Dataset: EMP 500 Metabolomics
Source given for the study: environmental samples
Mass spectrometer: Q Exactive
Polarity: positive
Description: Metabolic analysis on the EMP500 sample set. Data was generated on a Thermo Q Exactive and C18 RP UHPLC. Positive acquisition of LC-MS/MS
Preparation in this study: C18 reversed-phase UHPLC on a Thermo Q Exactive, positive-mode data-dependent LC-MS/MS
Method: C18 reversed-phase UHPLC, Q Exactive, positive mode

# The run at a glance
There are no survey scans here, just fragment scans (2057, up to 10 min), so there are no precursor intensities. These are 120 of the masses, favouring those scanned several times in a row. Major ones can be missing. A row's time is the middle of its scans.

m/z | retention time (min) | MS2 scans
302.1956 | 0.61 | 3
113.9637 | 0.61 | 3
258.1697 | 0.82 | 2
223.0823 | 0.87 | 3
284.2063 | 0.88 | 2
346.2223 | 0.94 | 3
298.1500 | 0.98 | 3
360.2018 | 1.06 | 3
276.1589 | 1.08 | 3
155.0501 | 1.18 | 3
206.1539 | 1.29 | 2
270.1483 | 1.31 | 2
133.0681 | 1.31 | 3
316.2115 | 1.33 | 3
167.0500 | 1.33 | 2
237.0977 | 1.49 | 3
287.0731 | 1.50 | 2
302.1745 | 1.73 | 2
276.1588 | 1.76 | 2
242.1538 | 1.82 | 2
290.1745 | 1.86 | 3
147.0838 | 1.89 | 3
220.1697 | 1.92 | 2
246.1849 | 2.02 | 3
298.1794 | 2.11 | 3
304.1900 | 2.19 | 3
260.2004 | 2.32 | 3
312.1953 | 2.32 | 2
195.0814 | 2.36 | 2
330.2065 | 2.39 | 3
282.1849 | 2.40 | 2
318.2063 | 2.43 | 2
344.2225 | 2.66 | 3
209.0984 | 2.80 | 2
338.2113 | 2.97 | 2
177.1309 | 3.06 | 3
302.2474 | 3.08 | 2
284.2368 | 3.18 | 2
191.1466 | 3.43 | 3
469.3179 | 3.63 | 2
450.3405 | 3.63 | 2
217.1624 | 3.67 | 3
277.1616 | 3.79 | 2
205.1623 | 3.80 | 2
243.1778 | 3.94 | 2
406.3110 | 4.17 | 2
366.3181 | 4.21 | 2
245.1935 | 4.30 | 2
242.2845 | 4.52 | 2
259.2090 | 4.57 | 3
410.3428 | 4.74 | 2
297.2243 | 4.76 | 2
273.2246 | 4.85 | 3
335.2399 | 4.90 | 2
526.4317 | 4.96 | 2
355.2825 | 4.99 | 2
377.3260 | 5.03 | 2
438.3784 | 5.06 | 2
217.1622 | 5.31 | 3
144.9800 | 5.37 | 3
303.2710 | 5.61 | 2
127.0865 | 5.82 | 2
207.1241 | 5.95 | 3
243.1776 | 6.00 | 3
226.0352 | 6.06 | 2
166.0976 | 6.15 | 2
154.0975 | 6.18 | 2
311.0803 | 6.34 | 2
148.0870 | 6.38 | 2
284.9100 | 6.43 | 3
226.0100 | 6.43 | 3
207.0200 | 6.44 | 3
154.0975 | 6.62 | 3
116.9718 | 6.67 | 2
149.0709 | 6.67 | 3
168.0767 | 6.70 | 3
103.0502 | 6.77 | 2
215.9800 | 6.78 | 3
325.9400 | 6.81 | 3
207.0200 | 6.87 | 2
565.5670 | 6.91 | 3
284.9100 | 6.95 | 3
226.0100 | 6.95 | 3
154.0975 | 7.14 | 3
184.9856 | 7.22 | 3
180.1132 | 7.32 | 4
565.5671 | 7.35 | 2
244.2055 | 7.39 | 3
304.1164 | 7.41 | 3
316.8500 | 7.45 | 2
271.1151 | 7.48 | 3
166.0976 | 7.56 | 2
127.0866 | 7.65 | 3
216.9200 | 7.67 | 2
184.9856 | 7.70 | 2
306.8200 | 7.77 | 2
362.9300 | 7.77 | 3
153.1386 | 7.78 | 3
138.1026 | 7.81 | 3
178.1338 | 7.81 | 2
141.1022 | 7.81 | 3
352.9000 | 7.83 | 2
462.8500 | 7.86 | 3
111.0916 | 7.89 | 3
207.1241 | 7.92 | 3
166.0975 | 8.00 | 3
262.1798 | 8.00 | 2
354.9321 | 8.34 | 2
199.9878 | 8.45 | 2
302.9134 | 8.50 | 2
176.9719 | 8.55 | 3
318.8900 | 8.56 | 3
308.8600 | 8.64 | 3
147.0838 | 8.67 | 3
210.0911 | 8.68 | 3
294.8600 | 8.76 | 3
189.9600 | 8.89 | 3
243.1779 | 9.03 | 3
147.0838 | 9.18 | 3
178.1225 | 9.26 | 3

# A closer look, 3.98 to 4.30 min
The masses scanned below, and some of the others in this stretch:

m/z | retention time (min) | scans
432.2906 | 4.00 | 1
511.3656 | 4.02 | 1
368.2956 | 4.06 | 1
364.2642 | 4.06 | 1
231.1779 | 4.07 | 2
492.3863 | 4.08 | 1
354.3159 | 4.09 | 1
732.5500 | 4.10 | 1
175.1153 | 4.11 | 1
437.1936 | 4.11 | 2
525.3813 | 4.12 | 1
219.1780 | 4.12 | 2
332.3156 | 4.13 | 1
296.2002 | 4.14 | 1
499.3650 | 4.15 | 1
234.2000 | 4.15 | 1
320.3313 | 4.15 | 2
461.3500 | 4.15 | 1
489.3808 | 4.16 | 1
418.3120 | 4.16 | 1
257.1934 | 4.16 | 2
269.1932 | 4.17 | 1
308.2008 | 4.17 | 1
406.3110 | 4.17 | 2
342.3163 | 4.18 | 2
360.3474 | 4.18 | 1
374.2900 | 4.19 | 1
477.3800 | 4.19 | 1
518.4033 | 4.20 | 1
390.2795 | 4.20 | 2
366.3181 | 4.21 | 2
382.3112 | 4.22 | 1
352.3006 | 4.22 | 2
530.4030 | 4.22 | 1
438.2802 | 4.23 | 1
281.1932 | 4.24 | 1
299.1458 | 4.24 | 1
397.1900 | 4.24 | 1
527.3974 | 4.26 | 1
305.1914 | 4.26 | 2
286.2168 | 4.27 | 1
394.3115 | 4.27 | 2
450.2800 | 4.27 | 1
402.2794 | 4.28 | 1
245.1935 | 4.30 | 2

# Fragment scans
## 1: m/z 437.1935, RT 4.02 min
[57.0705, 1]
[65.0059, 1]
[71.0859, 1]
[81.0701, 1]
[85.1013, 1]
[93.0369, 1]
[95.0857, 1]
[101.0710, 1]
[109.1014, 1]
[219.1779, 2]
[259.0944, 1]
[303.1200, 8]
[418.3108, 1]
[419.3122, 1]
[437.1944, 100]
C24H30NaO6+; most likely C24H30O6 as [M+Na]+. No structure assigned. This scan alone may not settle the call.
Assigned peaks: 57.0705 = C4H9+; 71.0859 = C5H11+; 81.0701 = C6H9+; 85.1013 = C6H13+; 95.0857 = C7H11+; 109.1014 = C8H13+; 259.0944 = C13H16NaO4+; 303.1200 = C15H20NaO5+; 437.1944 = precursor
Possible structures for C24H30O6 [M+Na]+ (probability): 21% Dimethyldibenzylidene sorbitol, Cc1ccc(C2OC3COC(c4ccc(C)c(C)c4)OC3C(C(O)CO)O2)cc1C; 5% CCc1ccc(C2OC3COC(c4ccc(CC)cc4)OC3C(C(O)CO)O2)cc1; 4% Cc1ccc(C2OC3COC(c4ccc(C)cc4C)OC3C(C(O)CO)O2)c(C)c1; 4% Cc1ccc(C2OCC(C3OC(c4ccc(C)c(C)c4)OC3C(O)CO)O2)cc1C; 66% not listed

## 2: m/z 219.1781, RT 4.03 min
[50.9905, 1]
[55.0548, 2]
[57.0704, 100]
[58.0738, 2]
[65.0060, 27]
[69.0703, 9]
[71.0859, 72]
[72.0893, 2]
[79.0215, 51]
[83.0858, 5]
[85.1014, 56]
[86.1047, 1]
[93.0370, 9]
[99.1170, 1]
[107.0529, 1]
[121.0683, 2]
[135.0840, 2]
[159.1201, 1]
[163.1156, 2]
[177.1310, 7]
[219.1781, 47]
C12H27OS+; most likely C12H26OS as [M+H]+. No structure assigned.
Assigned peaks: 57.0704 = C4H9+; 65.0060 = CH5OS+; 69.0703 = C5H9+; 71.0859 = C5H11+; 79.0215 = C2H7OS+; 83.0858 = C6H11+; 85.1014 = C6H13+; 93.0370 = C3H9OS+; 177.1310 = C9H21OS+; 219.1781 = precursor

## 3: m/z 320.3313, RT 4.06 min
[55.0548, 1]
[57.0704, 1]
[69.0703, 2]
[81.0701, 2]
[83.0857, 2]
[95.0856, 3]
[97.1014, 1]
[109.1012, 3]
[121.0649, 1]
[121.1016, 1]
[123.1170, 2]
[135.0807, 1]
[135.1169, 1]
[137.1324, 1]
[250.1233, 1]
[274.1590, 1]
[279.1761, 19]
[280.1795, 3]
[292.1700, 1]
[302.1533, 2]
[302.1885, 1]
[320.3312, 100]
By mass alone: 137.1324 C10H17+, 123.1170 C9H15+, 109.1012 C8H13+, 97.1014 C7H13+, 95.0856 C7H11+, 83.0857 C6H11+, 81.0701 C6H9+, 69.0703 C5H9+, 57.0704 C4H9+.

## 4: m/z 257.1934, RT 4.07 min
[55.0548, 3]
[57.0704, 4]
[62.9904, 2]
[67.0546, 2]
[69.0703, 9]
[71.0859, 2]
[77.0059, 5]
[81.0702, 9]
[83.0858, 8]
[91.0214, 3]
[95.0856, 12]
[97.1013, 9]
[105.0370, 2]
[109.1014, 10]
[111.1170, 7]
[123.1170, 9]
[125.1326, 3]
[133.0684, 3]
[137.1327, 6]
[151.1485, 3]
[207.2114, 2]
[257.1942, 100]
Ranked ion formulas (unconfirmed): C15H29OS+, score 0.79. If C15H29OS+: assigned ions: 207.2114 C15H27+, 151.1485 C11H19+, 137.1327 C10H17+, 133.0684 C6H13OS+, 125.1326 C9H17+, 123.1170 C9H15+, 111.1170 C8H15+, 109.1014 C8H13+, 105.0370 C4H9OS+, 97.1013 C7H13+, 95.0856 C7H11+, 91.0214 C3H7OS+, 83.0858 C6H11+, 81.0702 C6H9+, 77.0059 C2H5OS+, 71.0859 C5H11+, 69.0703 C5H9+, 67.0546 C5H7+, 62.9904 CH3OS+, 57.0704 C4H9+, 55.0548 C4H7+.

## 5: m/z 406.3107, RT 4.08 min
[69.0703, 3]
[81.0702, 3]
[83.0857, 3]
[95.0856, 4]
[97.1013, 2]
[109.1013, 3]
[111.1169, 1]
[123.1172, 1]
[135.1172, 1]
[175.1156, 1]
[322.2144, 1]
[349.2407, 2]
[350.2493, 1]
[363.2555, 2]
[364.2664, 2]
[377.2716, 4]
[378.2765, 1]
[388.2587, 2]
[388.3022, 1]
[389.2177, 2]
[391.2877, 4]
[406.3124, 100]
Tentative composition C28H40NO+.
Assigned peaks: 69.0703 = C5H9+; 81.0702 = C6H9+; 83.0857 = C6H11+; 95.0856 = C7H11+; 97.1013 = C7H13+; 109.1013 = C8H13+; 111.1169 = C8H15+; 123.1172 = C9H15+; 135.1172 = C10H15+; 349.2407 = C24H31NO+•; 350.2493 = C24H32NO+; 363.2555 = C25H33NO+•; 377.2716 = C26H35NO+•; 388.3022 = C28H38N+; 391.2877 = C27H37NO+•; 406.3124 = precursor

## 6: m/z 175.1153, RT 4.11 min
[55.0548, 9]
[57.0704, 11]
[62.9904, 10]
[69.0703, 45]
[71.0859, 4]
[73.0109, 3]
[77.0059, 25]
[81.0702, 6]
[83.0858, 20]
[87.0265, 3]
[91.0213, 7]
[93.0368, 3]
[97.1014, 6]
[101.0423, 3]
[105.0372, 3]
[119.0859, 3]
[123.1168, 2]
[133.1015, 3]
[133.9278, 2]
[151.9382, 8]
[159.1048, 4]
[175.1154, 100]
C9H19OS+; most likely C9H18OS as [M+H]+. No structure assigned.
Assigned peaks: 55.0548 = C4H7+; 57.0704 = C4H9+; 62.9904 = CH3OS+; 69.0703 = C5H9+; 71.0859 = C5H11+; 73.0109 = C3H5S+; 77.0059 = C2H5OS+; 81.0702 = C6H9+; 83.0858 = C6H11+; 87.0265 = C4H7S+; 91.0213 = C3H7OS+; 93.0368 = C3H9OS+; 97.1014 = C7H13+; 101.0423 = C5H9S+; 105.0372 = C4H9OS+; 123.1168 = C9H15+; 175.1154 = precursor

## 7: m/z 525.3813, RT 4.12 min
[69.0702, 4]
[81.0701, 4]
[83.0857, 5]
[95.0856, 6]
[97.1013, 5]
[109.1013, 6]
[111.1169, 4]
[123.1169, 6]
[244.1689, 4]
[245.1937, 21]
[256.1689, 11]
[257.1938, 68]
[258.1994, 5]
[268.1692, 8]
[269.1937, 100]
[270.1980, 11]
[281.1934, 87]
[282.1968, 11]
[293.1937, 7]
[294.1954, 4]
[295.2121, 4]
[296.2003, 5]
By mass alone: 123.1169 C9H15+, 109.1013 C8H13+, 97.1013 C7H13+, 95.0856 C7H11+.

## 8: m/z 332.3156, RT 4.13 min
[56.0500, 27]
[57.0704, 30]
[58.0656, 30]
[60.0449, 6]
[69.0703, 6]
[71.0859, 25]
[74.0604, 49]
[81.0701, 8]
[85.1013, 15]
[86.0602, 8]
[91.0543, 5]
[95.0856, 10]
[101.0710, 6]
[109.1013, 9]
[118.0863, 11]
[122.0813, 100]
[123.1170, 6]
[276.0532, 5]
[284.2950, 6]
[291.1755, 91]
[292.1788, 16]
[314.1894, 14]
Tentative composition C19H42NO3+. This scan alone may not settle the call.
Assigned peaks: 56.0500 = C3H6N+; 57.0704 = C4H9+; 58.0656 = C3H8N+; 60.0449 = C2H6NO+; 69.0703 = C5H9+; 71.0859 = C5H11+; 74.0604 = C3H8NO+; 81.0701 = C6H9+; 85.1013 = C6H13+; 86.0602 = C4H8NO+; 91.0543 = C7H7+; 95.0856 = C7H11+; 109.1013 = C8H13+; 118.0863 = C5H12NO2+; 122.0813 = C4H12NO3+; 123.1170 = C9H15+; 284.2950 = C18H38NO+
Possible structures for C19H42NO3 [M]+ (probability): 10% CCCCCCCCCCCCCCC[N+](O)(CCO)CCO (in silico); 90% not listed

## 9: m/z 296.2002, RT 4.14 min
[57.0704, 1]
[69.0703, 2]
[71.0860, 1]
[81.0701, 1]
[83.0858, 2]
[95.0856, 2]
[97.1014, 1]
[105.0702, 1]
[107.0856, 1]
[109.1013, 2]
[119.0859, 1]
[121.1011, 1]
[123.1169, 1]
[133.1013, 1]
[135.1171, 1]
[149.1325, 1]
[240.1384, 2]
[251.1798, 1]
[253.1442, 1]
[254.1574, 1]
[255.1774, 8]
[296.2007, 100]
Losses from the precursor: CH3NO to 251.1798, C4H8 to 240.1384. By mass alone: 149.1325 C11H17+, 135.1171 C10H15+, 133.1013 C10H13+, 123.1169 C9H15+, 121.1011 C9H13+, 119.0859 C9H11+, 109.1013 C8H13+, 107.0856 C8H11+, 105.0702 C8H9+, 97.1014 C7H13+, 95.0856 C7H11+, 83.0858 C6H11+, 81.0701 C6H9+, 71.0860 C5H11+, 69.0703 C5H9+, 57.0704 C4H9+.

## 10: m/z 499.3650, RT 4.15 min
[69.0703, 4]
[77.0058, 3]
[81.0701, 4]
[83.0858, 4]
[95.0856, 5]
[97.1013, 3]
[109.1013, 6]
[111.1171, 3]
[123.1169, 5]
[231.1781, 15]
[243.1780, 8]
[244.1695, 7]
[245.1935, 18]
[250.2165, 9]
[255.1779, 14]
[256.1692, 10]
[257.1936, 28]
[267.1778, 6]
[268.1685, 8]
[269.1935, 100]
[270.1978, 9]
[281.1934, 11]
By mass alone: 109.1013 C8H13+, 95.0856 C7H11+.

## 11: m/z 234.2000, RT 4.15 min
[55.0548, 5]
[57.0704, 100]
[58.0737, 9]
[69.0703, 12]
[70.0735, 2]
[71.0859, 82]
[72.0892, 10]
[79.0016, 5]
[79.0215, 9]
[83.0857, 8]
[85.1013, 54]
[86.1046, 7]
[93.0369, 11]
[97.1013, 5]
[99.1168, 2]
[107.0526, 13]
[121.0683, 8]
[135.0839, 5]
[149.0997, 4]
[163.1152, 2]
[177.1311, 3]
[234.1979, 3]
By mass alone: 85.1013 C6H13+, 71.0859 C5H11+, 57.0704 C4H9+. Ranked ion formulas (unconfirmed): C11H28N3S+, score 0.24.

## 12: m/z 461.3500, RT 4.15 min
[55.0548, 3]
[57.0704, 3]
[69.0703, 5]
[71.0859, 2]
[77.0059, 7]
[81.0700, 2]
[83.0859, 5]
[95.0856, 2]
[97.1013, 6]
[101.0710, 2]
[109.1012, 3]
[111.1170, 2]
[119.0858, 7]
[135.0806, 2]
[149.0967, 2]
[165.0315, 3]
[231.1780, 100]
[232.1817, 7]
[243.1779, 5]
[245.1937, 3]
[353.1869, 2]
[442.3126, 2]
Tentative composition C26H45N4O3+. This scan alone may not settle the call. Some main peaks are unassigned, so the spectrum may be mixed.

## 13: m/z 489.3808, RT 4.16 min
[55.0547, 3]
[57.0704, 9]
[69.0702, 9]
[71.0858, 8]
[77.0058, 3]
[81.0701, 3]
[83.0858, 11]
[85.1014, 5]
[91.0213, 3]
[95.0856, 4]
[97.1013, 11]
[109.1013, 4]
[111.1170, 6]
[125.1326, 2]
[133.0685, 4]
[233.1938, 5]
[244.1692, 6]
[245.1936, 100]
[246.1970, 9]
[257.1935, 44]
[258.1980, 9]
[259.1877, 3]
Possibly a dimer of the ion at 245.1936. By mass alone: 111.1170 C8H15+, 97.1013 C7H13+, 83.0858 C6H11+, 71.0858 C5H11+, 69.0702 C5H9+, 57.0704 C4H9+.

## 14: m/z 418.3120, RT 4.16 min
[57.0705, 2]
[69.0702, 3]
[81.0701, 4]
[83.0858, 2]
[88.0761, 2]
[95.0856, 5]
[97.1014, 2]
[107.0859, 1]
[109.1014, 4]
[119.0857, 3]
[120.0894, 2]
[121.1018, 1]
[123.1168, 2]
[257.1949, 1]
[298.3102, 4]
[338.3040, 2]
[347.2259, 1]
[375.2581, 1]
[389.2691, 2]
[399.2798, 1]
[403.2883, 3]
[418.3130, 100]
By mass alone: 123.1168 C9H15+, 121.1018 C9H13+, 119.0857 C9H11+, 109.1014 C8H13+, 107.0859 C8H11+, 97.1014 C7H13+, 95.0856 C7H11+, 88.0761 C4H10NO+, 83.0858 C6H11+, 81.0701 C6H9+, 69.0702 C5H9+, 57.0705 C4H9+.

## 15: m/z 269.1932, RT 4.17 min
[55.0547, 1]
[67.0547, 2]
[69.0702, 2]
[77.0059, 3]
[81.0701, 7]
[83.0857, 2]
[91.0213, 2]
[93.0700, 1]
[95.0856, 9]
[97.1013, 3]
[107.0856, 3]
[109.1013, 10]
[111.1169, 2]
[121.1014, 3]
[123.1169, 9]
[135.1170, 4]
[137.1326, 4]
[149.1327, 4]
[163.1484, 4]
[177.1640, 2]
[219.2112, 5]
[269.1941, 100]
By mass alone: 163.1484 C12H19+, 149.1327 C11H17+, 137.1326 C10H17+, 135.1170 C10H15+, 123.1169 C9H15+, 121.1014 C9H13+, 111.1169 C8H15+, 109.1013 C8H13+, 107.0856 C8H11+, 97.1013 C7H13+, 95.0856 C7H11+, 93.0700 C7H9+, 83.0857 C6H11+, 81.0701 C6H9+, 69.0702 C5H9+, 67.0547 C5H7+, 55.0547 C4H7+. Ranked ion formulas (unconfirmed): C16H29OS+, score 0.36.

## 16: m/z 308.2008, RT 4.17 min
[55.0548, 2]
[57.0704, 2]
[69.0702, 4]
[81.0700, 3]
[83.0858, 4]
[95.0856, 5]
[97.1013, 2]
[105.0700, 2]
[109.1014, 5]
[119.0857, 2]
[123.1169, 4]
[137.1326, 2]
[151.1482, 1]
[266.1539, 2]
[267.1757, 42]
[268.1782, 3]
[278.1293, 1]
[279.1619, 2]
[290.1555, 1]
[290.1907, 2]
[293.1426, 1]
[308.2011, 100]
Ion formula C21H26NO+; adduct and structure open.
Assigned peaks: 57.0704 = C4H9+; 69.0702 = C5H9+; 81.0700 = C6H9+; 83.0858 = C6H11+; 95.0856 = C7H11+; 97.1013 = C7H13+; 105.0700 = C8H9+; 109.1014 = C8H13+; 119.0857 = C9H11+; 123.1169 = C9H15+; 137.1326 = C10H17+; 266.1539 = C18H20NO+; 267.1757 = C19H23O+; 308.2011 = precursor

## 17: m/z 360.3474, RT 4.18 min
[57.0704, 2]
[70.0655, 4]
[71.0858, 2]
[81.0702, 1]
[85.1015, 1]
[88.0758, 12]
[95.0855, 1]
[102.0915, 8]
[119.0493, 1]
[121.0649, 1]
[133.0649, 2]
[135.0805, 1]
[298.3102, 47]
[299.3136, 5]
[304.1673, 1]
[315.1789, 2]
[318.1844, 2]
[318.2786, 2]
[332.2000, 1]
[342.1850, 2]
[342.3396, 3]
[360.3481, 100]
C21H46NO3+; most likely C21H45NO3 as [M+H]+. No structure assigned. Likely class: Organonitrogen compounds.
Assigned peaks: 57.0704 = C4H9+; 70.0655 = C4H8N+; 88.0758 = C4H10NO+; 102.0915 = C5H12NO+; 298.3102 = C19H40NO+; 360.3481 = precursor
Possible structures for C21H45NO3 [M+H]+ (probability): 22% CCCCCCCCCCCCCCCN(CCO)CCOCCO (in silico); 78% not listed

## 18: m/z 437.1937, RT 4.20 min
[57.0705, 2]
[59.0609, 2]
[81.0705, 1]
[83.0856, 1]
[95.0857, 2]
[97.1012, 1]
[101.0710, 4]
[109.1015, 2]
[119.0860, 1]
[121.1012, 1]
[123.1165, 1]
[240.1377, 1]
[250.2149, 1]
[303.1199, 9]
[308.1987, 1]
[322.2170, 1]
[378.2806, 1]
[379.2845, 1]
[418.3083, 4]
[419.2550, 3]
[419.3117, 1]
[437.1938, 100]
Tentative composition C24H30NaO6+.
Assigned peaks: 57.0705 = C4H9+; 81.0705 = C6H9+; 83.0856 = C6H11+; 95.0857 = C7H11+; 97.1012 = C7H13+; 109.1015 = C8H13+; 119.0860 = C9H11+; 121.1012 = C9H13+; 123.1165 = C9H15+; 303.1199 = C15H20NaO5+; 308.1987 = C18H28O4+•; 437.1938 = precursor

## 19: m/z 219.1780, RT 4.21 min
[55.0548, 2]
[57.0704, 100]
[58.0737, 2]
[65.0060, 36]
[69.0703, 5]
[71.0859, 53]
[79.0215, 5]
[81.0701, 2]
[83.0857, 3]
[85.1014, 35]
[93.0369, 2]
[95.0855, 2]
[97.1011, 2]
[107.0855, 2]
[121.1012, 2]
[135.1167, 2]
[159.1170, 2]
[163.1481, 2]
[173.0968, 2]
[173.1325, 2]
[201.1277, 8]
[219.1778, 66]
C12H27OS+; most likely C12H26OS as [M+H]+. No structure assigned.
Assigned peaks: 57.0704 = C4H9+; 65.0060 = CH5OS+; 69.0703 = C5H9+; 71.0859 = C5H11+; 79.0215 = C2H7OS+; 85.1014 = C6H13+; 219.1778 = precursor

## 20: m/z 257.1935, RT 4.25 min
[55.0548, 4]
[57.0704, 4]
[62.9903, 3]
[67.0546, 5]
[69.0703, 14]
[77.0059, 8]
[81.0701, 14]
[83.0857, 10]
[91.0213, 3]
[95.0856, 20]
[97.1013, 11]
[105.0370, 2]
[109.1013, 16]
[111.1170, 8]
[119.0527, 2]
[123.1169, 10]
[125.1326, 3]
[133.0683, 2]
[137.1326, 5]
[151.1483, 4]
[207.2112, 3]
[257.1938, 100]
Ranked ion formulas (unconfirmed): C15H29OS+, score 0.78. If C15H29OS+: fragments: 207.2112 C15H27+, 151.1483 C11H19+, 137.1326 C10H17+, 133.0683 C6H13OS+, 125.1326 C9H17+, 123.1169 C9H15+, 119.0527 C5H11OS+, 111.1170 C8H15+, 109.1013 C8H13+, 105.0370 C4H9OS+, 97.1013 C7H13+, 95.0856 C7H11+, 91.0213 C3H7OS+, 83.0857 C6H11+, 81.0701 C6H9+, 77.0059 C2H5OS+, 69.0703 C5H9+, 67.0546 C5H7+, 62.9903 CH3OS+, 57.0704 C4H9+, 55.0548 C4H7+.

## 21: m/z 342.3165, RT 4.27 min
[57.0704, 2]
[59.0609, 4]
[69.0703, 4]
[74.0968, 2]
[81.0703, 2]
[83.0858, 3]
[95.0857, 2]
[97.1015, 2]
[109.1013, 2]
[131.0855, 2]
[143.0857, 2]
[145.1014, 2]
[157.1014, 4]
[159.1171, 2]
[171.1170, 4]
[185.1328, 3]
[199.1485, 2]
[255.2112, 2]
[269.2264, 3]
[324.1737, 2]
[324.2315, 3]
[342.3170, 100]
By mass alone: 171.1170 C13H15+, 159.1171 C12H15+, 157.1014 C12H13+, 145.1014 C11H13+, 143.0857 C11H11+, 131.0855 C10H11+, 109.1013 C8H13+, 97.1015 C7H13+, 95.0857 C7H11+, 83.0858 C6H11+, 81.0703 C6H9+, 74.0968 C4H12N+, 69.0703 C5H9+, 59.0609 C2H7N2+, 57.0704 C4H9+.

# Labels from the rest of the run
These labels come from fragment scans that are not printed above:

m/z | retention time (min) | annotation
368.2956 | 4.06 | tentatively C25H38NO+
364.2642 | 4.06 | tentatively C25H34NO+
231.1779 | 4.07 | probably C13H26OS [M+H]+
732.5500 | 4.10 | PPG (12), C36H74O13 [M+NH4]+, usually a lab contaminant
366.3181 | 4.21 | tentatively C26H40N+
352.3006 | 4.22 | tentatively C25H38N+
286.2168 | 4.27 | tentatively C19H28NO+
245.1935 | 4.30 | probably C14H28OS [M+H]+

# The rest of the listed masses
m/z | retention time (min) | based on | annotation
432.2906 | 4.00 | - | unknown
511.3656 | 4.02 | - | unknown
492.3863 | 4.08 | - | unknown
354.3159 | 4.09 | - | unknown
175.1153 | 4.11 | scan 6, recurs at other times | probably C9H18OS [M+H]+ (perhaps background, or a peak's tail)
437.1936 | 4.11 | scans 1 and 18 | probably C24H30O6 [M+Na]+
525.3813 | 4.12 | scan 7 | unknown
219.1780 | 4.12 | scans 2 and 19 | probably C12H26OS [M+H]+
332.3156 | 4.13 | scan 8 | tentatively C19H42NO3+
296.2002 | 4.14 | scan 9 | unknown
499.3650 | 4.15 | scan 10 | unknown
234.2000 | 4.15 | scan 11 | unknown
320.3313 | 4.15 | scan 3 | unknown
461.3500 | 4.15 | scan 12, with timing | tentatively C26H45N4O3+ (the spectrum may be mixed), though it may just be [2M+H]+ of the molecule that gives 231.1779 (C13H26OS)
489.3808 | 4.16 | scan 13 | unknown
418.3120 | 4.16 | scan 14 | unknown
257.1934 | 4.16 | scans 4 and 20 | unknown
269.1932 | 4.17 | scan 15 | unknown
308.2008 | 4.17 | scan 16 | C21H26NO+
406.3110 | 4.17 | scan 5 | tentatively C28H40NO+
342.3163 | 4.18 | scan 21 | unknown
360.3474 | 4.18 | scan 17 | probably C21H45NO3 [M+H]+
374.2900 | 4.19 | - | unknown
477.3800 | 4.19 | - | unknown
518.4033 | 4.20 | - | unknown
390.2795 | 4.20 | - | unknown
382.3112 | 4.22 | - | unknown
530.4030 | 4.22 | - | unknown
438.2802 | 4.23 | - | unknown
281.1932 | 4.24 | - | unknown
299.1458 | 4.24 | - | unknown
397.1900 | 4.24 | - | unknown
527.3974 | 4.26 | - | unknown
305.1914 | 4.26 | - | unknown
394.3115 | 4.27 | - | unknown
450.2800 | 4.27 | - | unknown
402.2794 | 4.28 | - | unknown